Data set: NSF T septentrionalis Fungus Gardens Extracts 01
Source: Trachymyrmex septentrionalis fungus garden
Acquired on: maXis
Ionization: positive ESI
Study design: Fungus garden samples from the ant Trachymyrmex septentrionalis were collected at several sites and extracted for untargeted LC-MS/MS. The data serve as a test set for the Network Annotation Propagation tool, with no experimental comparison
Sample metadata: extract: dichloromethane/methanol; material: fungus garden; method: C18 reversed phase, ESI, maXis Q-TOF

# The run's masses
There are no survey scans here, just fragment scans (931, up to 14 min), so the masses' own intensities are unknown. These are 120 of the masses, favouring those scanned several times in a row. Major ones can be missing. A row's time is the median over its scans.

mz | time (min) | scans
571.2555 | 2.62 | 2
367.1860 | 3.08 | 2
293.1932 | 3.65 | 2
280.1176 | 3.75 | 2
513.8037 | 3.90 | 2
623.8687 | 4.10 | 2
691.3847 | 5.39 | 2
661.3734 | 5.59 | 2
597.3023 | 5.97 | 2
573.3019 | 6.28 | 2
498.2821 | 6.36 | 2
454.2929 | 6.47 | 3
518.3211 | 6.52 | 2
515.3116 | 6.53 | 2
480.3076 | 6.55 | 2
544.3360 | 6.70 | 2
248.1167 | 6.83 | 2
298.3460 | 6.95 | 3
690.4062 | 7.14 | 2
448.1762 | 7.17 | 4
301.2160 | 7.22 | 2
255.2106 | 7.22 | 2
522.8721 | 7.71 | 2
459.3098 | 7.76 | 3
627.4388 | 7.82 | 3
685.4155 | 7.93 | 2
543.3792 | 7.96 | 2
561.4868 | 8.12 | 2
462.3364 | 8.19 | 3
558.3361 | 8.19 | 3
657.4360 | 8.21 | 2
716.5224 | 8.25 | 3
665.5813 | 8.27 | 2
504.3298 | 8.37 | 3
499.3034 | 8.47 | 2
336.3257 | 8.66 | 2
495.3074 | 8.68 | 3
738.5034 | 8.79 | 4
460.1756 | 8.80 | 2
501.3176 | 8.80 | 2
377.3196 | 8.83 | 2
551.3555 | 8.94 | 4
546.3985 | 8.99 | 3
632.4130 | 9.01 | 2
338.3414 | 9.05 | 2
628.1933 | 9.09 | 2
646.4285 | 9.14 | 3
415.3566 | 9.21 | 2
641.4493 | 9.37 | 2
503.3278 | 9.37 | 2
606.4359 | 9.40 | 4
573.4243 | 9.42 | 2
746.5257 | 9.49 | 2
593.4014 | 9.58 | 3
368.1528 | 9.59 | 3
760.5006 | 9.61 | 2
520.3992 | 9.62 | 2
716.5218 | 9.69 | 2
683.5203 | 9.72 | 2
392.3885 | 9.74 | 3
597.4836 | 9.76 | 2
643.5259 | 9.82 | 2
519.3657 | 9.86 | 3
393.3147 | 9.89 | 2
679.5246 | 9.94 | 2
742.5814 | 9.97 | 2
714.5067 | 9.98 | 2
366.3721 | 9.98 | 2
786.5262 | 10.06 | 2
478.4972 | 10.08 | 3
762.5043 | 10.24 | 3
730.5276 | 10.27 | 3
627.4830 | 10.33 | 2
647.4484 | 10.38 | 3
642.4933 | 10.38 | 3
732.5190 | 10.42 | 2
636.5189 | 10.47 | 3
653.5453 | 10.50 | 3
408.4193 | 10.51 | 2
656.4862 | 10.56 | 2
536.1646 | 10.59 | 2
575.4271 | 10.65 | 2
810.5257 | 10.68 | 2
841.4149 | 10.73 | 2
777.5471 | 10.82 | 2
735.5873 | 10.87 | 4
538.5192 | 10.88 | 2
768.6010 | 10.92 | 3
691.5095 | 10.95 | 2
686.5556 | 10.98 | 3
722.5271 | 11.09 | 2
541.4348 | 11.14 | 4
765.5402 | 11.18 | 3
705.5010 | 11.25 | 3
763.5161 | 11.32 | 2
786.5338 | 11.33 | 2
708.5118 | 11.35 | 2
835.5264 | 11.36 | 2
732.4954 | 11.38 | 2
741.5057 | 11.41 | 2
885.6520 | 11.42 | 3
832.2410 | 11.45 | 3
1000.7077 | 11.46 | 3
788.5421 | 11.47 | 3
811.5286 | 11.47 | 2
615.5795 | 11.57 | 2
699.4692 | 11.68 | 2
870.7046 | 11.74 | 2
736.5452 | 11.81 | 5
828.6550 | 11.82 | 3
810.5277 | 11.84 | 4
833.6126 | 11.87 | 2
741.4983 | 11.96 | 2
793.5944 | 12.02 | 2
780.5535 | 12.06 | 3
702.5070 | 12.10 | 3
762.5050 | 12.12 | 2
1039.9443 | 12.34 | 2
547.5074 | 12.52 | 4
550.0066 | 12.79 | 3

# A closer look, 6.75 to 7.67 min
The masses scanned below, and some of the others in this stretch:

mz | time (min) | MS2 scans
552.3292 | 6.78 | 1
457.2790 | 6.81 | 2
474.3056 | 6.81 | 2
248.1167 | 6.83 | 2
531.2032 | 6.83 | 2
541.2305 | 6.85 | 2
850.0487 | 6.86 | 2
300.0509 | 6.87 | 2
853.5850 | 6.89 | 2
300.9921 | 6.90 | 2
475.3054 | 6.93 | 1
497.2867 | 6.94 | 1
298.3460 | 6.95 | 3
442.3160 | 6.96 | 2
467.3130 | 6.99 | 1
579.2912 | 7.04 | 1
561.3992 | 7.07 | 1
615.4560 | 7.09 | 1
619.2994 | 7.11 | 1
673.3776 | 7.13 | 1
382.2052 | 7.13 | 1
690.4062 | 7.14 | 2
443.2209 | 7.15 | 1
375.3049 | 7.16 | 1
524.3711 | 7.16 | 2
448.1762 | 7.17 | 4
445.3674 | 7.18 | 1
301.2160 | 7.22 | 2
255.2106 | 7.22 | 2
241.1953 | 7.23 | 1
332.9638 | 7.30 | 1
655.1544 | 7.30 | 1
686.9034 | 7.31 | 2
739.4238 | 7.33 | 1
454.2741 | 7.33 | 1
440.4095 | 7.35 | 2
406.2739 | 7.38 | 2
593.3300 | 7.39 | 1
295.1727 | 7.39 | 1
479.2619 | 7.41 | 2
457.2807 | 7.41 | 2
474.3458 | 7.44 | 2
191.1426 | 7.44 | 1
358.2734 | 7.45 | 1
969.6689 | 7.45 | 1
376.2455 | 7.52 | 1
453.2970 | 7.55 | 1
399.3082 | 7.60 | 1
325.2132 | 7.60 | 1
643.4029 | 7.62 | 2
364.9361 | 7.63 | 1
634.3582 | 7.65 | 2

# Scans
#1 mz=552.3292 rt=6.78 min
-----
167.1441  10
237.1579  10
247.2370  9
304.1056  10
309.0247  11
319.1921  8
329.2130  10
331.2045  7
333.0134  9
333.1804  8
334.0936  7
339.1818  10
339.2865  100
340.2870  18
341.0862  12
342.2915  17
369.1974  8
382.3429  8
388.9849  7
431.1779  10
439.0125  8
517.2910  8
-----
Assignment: Ion formula probably C26H51NO9P+.

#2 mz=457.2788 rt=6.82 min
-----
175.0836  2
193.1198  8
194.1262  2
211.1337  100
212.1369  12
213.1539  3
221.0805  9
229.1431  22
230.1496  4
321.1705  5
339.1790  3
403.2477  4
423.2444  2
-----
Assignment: Composition C24H41O8+; not identified further. This scan alone may not settle the call.
Annotated peaks:
  229.1431 C12H21O4+
  221.0805 C12H13O4+
  211.1337 C12H19O3+

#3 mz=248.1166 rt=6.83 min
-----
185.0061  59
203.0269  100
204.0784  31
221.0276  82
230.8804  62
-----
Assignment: Ion formula probably C10H19ClN3O2+. This scan alone may not settle the call. Some main peaks are unassigned, so the spectrum may be mixed.

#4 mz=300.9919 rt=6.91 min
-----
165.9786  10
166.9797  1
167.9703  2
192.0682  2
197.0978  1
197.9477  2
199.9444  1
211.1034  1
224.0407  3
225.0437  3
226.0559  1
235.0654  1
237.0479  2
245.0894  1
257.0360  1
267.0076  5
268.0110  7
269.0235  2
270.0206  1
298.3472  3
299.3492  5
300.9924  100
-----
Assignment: Composition C14H9N2S3+; not identified further. This scan alone may not settle the call.

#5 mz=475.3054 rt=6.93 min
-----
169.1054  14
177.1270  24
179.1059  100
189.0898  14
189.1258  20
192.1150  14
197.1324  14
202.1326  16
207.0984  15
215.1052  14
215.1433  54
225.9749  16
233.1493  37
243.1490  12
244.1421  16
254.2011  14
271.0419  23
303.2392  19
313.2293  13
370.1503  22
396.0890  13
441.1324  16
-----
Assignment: Ion formula probably C28H43O6+. Some main peaks are unassigned, so the spectrum may be mixed.

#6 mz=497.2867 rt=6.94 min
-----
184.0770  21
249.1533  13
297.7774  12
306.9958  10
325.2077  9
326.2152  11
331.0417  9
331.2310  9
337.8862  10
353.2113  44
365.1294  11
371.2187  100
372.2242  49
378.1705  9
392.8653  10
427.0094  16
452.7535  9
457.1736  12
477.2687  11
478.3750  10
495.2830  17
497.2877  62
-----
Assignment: Ion formula probably C28H42NaO6+.

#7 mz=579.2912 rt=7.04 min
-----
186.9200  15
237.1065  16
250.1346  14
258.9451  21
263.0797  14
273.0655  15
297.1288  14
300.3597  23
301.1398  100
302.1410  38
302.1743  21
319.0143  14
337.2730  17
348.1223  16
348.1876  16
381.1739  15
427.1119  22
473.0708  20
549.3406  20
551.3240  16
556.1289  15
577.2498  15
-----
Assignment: Ion formula probably C32H44NaO8+. This scan alone may not settle the call. Some main peaks are unassigned, so the spectrum may be mixed.

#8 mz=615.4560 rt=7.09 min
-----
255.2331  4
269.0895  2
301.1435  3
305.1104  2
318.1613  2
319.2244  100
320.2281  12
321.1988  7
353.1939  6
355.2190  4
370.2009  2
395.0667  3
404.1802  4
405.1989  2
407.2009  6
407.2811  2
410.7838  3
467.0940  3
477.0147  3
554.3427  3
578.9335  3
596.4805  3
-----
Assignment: Ion formula probably C36H64NaO6+. This scan alone may not settle the call.
Annotated peaks:
  319.2244 C18H32NaO3+

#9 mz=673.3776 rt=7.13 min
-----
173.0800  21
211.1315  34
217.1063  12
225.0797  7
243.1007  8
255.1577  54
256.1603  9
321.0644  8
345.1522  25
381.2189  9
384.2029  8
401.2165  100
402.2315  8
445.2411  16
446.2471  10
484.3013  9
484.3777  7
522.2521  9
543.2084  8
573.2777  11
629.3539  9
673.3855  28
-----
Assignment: Ion formula probably C34H57O13+. Another ion of the same compound would help confirm this.
Annotated peaks:
  673.3855 C34H57O13+ (precursor)
  629.3539 C32H53O12+ (C2H4O lost)
  445.2411 C22H37O9+
  401.2165 C20H33O8+
  255.1577 C14H23O4+
  243.1007 C15H15O3+
  217.1063 C10H17O5+
  173.0800 C8H13O4+

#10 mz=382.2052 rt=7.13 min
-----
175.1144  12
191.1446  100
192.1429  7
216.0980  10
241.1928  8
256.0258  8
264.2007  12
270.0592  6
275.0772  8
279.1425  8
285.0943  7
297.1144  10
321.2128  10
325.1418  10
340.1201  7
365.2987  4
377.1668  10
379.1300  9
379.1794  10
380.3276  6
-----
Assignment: Ion formula probably C20H32NO4S+. This scan alone may not settle the call.

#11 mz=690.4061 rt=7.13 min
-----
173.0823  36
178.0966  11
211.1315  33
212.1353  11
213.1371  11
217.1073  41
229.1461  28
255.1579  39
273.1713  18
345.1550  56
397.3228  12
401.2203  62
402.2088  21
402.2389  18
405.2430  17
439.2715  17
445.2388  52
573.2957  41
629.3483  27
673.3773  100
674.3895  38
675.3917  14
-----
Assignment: Mass differences fit NH3 to 673.3773.

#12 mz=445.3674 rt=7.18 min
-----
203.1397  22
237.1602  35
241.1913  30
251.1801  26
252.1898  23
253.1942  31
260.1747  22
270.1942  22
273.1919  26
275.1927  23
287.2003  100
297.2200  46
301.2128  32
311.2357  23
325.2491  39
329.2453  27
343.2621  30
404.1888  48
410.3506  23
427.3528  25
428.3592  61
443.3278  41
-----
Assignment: Composition C29H49O3+; not identified further. Some main peaks are unassigned, so the spectrum may be mixed.

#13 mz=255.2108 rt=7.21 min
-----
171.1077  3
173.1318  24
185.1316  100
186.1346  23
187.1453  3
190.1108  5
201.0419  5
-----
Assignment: Ion formula probably C19H27+.
Annotated peaks:
  185.1316 C14H17+ (C5H10 lost)
  173.1318 C13H17+ (C6H10 lost)

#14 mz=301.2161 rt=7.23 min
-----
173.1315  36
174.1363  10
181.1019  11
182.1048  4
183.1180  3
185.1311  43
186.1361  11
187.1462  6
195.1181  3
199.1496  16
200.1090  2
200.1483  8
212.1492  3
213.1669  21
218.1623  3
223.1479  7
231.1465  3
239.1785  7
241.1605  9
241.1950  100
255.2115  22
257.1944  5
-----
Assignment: C20H29O2+; most likely C20H28O2 as [M+H]+. No structure assigned. This scan alone may not settle the call.
Annotated peaks:
  255.2115 C19H27+ (CH2O2 lost)
  241.1950 C18H25+ (C2H4O2 lost)
  239.1785 C18H23+ (C2H6O2 lost)
  223.1479 C17H19+
  173.1315 C13H17+ (C7H12O2 lost)
Chance of each structure for C20H28O2 [M+H]+:
  dehydroabietic acid, CC(C)c1ccc2c(c1)CCC1C(C)(C(=O)O)CCCC21C: 0.23
  CC(C)c1ccc2c(c1)CCC1C(C)(OC=O)CCCC21C: 0.08
  C=C1CC2C1CC=C1C2CCC2C(C)(C(=O)O)CCCC12C: 0.04
  none of these: 0.65

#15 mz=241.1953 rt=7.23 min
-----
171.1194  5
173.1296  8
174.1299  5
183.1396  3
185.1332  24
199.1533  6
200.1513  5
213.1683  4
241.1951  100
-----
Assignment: Ion formula probably C18H25+.

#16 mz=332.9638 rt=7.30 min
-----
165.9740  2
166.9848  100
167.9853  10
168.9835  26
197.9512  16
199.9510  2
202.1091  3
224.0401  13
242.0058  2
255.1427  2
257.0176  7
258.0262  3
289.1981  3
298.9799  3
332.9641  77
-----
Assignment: Reads as inorganic or metal-containing ion.

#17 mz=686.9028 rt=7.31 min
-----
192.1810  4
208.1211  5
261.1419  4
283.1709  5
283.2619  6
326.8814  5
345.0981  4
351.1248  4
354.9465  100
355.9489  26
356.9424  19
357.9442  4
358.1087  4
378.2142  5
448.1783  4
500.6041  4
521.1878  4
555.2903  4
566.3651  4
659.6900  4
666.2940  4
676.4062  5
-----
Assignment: Reads as inorganic or metal-containing ion. This scan alone may not settle the call.

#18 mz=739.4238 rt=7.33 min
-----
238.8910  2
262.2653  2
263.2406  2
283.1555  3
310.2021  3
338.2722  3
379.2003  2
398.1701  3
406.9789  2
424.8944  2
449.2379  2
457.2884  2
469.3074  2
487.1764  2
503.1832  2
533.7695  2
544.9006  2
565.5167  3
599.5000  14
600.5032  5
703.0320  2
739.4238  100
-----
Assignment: Ion formula probably C37H64NaO13+. Another ion of the same compound would help confirm this.

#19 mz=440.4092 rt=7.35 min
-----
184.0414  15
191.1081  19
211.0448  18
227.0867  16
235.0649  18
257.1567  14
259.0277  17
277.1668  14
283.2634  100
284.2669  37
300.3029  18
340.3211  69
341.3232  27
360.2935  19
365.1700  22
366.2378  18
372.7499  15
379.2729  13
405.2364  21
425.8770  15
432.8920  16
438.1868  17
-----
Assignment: Ion formula probably C27H54NO3+. Some main peaks are unassigned, so the spectrum may be mixed.

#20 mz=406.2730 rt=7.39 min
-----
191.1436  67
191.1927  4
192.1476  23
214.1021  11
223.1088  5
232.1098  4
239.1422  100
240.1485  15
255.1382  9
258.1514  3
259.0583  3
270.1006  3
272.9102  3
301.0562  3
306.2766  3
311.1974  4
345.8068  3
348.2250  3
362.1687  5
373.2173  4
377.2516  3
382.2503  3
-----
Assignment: Ion formula probably C27H36NO2+. This scan alone may not settle the call.
Annotated peaks:
  255.1382 C17H19O2+ (C10H17N lost)
  239.1422 C17H19O+ (C10H17NO lost)
  191.1436 C13H19O+

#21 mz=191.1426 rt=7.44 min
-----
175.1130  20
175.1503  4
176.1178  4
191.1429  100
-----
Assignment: Composition C13H19O+; not identified further. This scan alone may not settle the call.

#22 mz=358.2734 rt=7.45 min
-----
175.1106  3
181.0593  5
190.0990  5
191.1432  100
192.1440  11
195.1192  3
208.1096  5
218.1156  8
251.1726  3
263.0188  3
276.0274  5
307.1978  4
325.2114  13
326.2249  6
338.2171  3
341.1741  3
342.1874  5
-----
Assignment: C23H36NO2+; most likely C23H32O2 as [M+NH4]+. No structure assigned. Likely class: Benzene and substituted derivatives.
Annotated peaks:
  191.1432 C13H19O+ (C10H17NO lost)
Chance of each structure for C23H32O2 [M+NH4]+:
  CC(C)(C)c1cc(C(C)(C)c2ccc(O)c(C(C)(C)C)c2)ccc1O: 0.09
  Cc1cc(O)c(C(C)C)cc1C(C)(C)c1cc(C(C)C)c(O)cc1C: 0.04
  none of these: 0.87

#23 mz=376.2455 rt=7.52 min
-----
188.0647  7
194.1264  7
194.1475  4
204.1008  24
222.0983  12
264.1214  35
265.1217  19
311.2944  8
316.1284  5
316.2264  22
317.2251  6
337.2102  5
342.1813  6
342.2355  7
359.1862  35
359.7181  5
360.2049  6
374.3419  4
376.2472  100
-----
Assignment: Ion formula probably C20H35NNaO4+. This scan alone may not settle the call.

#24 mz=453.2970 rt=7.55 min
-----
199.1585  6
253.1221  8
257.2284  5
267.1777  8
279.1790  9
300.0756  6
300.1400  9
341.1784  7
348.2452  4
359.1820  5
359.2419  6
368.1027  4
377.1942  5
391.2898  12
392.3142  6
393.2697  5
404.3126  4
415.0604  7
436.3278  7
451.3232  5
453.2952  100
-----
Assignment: Ion formula probably C27H42NaO4+. Another ion of the same compound would help confirm this.

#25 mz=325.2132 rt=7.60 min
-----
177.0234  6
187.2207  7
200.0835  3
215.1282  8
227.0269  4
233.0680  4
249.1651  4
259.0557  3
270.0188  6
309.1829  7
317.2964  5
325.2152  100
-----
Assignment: Composition C20H30NaO2+; not identified further. Another ion of the same compound would help confirm this.

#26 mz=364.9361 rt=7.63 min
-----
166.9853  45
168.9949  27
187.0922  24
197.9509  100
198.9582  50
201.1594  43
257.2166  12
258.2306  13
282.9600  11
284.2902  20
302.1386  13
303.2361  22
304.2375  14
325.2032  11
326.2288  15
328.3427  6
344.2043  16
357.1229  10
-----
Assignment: Reads as inorganic or metal-containing ion. This scan alone may not settle the call.

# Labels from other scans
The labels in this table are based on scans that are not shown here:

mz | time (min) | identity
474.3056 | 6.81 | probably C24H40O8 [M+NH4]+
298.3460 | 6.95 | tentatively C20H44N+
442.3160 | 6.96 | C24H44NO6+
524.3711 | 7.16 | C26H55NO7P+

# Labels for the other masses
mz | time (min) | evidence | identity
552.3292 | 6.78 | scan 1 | tentatively C26H51NO9P+
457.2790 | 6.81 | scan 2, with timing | probably [M+H]+ of the molecule that gives 474.3056 (C24H40O8)
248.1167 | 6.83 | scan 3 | tentatively C10H19ClN3O2+ (the spectrum may be mixed)
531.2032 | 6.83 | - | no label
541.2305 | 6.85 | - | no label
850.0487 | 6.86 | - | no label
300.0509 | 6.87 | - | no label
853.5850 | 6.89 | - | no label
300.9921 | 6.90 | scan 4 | probably C14H9N2S3+
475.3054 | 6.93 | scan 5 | tentatively C28H43O6+ (the spectrum may be mixed)
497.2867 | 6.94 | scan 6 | tentatively C28H42NaO6+
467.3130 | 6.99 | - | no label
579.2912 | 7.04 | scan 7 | tentatively C32H44NaO8+ (the spectrum may be mixed)
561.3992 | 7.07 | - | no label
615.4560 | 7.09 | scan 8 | tentatively C36H64NaO6+
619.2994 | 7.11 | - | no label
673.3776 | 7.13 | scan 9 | tentatively C34H57O13+
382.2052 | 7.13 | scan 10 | tentatively C20H32NO4S+
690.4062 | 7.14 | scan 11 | no label
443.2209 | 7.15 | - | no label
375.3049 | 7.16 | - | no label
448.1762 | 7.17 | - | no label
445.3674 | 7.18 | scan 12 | probably C29H49O3+ (the spectrum may be mixed)
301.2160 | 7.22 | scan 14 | probably C20H28O2 [M+H]+
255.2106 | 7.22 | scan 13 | tentatively C19H27+
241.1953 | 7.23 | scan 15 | tentatively C18H25+
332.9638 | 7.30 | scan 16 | probably an inorganic or metal-containing ion
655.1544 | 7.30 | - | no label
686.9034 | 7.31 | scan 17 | probably an inorganic or metal-containing ion
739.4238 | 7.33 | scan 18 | tentatively C37H64NaO13+
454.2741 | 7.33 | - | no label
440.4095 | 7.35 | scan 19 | tentatively C27H54NO3+ (the spectrum may be mixed)
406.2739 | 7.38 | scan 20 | tentatively C27H36NO2+
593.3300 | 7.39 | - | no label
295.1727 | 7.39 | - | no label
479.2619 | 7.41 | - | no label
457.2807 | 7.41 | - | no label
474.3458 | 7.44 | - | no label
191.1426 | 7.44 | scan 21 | probably C13H19O+
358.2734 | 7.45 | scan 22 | probably C23H32O2 [M+NH4]+
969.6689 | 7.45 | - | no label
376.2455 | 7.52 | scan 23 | tentatively C20H35NNaO4+
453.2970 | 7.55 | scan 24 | tentatively C27H42NaO4+
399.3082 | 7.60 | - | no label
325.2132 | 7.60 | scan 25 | probably C20H30NaO2+
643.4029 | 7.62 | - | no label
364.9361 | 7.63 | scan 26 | probably an inorganic or metal-containing ion
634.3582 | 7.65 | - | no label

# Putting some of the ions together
- At 6.81 min, 2 masses probably come from one molecule, C24H40O8: 474.3056 [M+NH4]+ and 457.2790 [M+H]+.